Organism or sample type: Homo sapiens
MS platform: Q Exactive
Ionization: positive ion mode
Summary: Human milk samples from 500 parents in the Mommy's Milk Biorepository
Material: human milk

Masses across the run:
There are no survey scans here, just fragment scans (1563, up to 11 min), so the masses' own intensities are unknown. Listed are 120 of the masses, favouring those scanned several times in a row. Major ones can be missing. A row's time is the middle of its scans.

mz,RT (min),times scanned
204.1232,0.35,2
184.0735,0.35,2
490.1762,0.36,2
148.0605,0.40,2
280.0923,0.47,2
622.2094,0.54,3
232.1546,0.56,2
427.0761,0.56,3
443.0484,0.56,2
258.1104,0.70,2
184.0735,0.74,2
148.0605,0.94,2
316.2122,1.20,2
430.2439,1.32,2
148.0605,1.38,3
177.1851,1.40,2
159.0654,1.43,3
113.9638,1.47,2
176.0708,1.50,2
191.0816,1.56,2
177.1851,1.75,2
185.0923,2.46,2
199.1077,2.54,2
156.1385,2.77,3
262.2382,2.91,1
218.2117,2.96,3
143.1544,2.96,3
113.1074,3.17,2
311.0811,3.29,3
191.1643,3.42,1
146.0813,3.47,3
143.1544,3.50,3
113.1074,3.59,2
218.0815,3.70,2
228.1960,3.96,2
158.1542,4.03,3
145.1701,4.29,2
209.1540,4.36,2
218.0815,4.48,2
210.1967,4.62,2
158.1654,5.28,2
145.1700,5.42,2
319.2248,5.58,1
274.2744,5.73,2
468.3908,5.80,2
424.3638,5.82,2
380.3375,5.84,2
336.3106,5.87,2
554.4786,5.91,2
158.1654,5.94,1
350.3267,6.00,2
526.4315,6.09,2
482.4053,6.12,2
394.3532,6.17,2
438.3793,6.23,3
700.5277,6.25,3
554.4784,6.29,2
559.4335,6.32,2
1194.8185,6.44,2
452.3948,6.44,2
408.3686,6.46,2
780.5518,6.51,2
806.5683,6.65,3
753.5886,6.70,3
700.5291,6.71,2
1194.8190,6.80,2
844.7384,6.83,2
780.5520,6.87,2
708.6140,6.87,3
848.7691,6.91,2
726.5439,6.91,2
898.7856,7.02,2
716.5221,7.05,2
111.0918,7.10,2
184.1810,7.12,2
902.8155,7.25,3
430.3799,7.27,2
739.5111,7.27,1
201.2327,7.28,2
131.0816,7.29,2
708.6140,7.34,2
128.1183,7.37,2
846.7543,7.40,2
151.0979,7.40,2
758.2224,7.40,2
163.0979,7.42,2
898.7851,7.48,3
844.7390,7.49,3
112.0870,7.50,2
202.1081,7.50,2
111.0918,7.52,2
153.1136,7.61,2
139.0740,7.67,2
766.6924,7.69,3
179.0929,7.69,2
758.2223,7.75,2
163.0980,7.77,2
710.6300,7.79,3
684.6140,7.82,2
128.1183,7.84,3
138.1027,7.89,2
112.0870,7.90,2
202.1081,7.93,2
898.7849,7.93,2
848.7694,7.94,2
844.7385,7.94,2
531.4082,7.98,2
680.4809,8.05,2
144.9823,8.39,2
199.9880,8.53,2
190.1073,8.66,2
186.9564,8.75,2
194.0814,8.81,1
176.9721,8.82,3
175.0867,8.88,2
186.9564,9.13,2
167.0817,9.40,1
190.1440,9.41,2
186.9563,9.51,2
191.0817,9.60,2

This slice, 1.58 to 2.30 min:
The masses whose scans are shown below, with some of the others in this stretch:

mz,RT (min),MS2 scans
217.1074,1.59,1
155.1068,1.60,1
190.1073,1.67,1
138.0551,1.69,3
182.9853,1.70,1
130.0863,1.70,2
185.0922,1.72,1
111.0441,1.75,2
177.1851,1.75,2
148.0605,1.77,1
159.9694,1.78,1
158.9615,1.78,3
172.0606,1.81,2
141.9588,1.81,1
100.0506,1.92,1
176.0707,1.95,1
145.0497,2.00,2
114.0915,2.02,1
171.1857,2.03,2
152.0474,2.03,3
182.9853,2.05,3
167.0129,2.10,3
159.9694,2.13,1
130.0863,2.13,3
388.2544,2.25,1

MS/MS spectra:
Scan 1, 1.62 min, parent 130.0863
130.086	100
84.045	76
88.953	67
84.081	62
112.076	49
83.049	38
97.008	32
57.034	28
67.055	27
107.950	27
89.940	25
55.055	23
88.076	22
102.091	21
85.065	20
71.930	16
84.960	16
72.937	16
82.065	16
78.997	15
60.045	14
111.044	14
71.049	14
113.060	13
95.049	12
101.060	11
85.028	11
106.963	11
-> Likely formula C6H11NO2 ([M+H]+, ion C6H12NO2+).

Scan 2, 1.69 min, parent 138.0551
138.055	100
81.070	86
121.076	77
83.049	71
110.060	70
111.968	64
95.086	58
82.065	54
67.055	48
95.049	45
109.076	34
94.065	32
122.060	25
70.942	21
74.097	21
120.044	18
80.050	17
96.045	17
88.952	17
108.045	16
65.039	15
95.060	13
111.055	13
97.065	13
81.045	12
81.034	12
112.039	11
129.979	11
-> Ion formula C7H8NO2+; adduct and structure open.

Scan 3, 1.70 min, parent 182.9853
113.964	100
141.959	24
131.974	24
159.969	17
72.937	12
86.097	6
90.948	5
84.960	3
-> Reads as inorganic or metal-containing ion.

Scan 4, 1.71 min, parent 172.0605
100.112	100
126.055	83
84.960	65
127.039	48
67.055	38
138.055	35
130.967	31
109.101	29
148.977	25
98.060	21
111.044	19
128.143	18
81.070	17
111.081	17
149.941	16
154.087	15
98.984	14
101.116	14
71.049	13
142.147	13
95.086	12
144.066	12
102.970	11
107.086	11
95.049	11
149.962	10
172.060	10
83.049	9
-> Ion formula C7H10NO4+; adduct and structure open. This scan alone may not settle the call. Much of the strong signal is not assigned to this ion.

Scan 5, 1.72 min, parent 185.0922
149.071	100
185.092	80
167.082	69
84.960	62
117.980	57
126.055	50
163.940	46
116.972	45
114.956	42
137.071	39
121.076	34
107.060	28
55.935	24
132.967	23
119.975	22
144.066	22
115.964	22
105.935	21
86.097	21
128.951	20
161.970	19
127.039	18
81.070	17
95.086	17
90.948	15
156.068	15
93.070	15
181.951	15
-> Ion formula C8H13N2O3+; adduct and structure open.

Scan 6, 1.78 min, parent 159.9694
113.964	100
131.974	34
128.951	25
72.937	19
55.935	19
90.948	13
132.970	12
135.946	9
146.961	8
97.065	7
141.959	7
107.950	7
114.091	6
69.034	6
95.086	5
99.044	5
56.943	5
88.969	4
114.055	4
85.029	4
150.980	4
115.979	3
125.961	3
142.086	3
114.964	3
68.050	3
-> Reads as inorganic or metal-containing ion.

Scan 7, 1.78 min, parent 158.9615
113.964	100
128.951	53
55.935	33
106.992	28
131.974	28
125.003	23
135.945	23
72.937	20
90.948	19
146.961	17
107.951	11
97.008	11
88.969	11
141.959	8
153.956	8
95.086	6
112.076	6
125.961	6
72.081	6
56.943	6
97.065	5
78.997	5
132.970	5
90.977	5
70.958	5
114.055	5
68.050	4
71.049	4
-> Reads as salt cluster ion.

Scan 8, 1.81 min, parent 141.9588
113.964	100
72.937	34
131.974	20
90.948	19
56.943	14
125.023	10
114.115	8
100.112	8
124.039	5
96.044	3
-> Reads as inorganic or metal-containing ion.

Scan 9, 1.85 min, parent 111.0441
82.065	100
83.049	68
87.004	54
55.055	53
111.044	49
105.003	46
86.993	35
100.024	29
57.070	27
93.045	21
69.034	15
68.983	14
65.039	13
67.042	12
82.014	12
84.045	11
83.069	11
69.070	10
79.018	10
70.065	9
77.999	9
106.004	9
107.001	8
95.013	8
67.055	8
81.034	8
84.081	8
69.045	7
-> Likely formula C6H6O2 ([M+H]+, ion C6H7O2+).

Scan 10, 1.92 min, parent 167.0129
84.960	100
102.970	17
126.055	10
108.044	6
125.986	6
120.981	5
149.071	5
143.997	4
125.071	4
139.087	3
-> Reads as calcium adduct ion (CaC5H7N2O2+).

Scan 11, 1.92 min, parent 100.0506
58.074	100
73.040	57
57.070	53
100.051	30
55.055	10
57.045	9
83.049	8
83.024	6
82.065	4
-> Likely formula C3H5N3O ([M+H]+, ion C3H6N3O+). Much of the strong signal is not assigned to this ion.

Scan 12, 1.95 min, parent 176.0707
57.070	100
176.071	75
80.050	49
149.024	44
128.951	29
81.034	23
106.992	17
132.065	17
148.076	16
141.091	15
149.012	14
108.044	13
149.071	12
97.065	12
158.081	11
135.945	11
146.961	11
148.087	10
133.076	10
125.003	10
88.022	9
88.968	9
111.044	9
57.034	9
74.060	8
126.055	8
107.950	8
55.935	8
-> Best ion formula, uncertain: C10H10NO2+. This spectrum alone may not be enough to confirm it.

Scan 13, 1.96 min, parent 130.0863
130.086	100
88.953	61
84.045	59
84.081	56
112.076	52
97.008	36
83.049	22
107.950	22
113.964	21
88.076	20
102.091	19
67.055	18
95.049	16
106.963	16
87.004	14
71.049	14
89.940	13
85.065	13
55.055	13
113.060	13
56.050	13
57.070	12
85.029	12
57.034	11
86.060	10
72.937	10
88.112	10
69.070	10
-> Ion formula C6H12NO2+; adduct and structure open.

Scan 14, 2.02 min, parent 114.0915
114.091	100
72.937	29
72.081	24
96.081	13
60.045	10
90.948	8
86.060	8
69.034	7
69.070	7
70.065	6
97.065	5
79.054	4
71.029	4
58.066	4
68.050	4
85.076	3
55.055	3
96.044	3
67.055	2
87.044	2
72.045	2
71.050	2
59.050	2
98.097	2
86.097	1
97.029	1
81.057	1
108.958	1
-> Likely formula C6H11NO ([M+H]+, ion C6H12NO+).
Ranked candidates for C6H11NO [M+H]+:
Caprolactam, OC1=NCCCCC1, p=13%
3-iminohexan-2-one, CCCC(=N)C(C)=O, p=5%
not listed, p=82%

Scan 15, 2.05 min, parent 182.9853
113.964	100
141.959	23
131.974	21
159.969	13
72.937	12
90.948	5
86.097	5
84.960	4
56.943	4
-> Reads as inorganic or metal-containing ion.

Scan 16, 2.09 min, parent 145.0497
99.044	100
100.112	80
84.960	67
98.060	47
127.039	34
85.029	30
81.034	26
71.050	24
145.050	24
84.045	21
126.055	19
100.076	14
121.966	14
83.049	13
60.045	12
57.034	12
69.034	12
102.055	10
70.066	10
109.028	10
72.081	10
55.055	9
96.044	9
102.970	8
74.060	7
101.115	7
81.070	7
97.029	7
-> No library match. No formula scored well. Mass differences fit H2O to 127.039, CH2O2 to 99.044, C2H4O2 to 85.029, CH2O2 + H2O to 81.034. Fragments with one fitting formula: 127.039 C6H7O3+, 99.044 C5H7O2+, 85.029 C4H5O2+, 81.034 C5H5O+, 71.050 C4H7O+.

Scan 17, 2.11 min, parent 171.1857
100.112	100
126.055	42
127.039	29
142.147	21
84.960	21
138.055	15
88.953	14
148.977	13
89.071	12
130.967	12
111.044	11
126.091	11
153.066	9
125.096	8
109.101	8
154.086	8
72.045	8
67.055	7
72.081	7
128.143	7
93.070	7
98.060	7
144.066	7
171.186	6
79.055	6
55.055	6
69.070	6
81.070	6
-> Likely formula C10H22N2 ([M+H]+, ion C10H23N2+). Much of the strong signal is not assigned to this ion.

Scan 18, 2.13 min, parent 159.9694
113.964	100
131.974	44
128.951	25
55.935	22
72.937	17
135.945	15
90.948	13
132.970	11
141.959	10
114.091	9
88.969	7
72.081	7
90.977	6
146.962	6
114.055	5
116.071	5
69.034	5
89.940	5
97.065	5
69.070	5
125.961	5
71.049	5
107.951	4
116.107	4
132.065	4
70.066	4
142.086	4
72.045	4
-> Reads as inorganic or metal-containing ion.

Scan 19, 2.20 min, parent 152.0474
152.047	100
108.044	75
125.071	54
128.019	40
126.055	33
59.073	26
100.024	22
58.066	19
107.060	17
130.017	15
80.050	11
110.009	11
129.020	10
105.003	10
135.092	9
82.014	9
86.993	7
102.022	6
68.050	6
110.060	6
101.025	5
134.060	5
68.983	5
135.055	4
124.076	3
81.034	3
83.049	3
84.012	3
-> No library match. No formula scored well. Fragments with one fitting formula: 108.044 C6H6NO+, 80.050 C5H6N+, 68.050 C4H6N+, 58.066 C3H8N+.

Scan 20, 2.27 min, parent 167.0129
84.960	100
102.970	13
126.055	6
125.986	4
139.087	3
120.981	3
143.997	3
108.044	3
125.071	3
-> Reads as calcium adduct ion (CaC5H7N2O2+).

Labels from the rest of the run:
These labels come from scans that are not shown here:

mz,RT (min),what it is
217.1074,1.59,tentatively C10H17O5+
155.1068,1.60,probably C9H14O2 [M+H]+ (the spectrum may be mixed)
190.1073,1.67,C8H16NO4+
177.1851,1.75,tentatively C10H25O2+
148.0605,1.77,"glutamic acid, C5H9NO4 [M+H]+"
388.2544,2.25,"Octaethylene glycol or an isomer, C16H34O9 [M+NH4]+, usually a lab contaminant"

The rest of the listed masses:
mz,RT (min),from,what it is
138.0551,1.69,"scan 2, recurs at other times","probably C7H8NO2+ (perhaps background, or a peak's tail)"
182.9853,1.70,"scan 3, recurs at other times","probably an inorganic or metal-containing ion (perhaps background, or a peak's tail)"
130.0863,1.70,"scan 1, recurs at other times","probably C6H11NO2 [M+H]+ (perhaps background, or a peak's tail)"
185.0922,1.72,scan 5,probably C8H13N2O3+
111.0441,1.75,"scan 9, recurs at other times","probably C6H6O2 [M+H]+ (perhaps background, or a peak's tail)"
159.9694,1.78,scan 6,probably an inorganic or metal-containing ion
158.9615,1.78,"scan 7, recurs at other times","probably a salt cluster ion (perhaps background, or a peak's tail)"
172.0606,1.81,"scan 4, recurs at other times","probably C7H10NO4+ (the spectrum may be mixed) (perhaps background, or a peak's tail)"
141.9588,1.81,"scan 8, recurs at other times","probably an inorganic or metal-containing ion (perhaps background, or a peak's tail)"
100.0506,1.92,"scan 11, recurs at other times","probably C3H5N3O [M+H]+ (the spectrum may be mixed) (perhaps background, or a peak's tail)"
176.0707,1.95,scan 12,tentatively C10H10NO2+
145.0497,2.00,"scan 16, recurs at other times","not assigned (perhaps background, or a peak's tail)"
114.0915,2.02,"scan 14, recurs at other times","probably C6H11NO [M+H]+ (perhaps background, or a peak's tail)"
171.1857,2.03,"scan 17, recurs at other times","probably C10H22N2 [M+H]+ (the spectrum may be mixed) (perhaps background, or a peak's tail)"
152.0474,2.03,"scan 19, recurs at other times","not assigned (perhaps background, or a peak's tail)"
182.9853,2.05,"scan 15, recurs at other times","probably an inorganic or metal-containing ion (perhaps background, or a peak's tail)"
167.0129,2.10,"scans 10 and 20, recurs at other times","probably a calcium adduct ion (perhaps background, or a peak's tail)"
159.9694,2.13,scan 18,probably an inorganic or metal-containing ion
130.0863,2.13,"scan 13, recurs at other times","C6H12NO2+ (perhaps background, or a peak's tail)"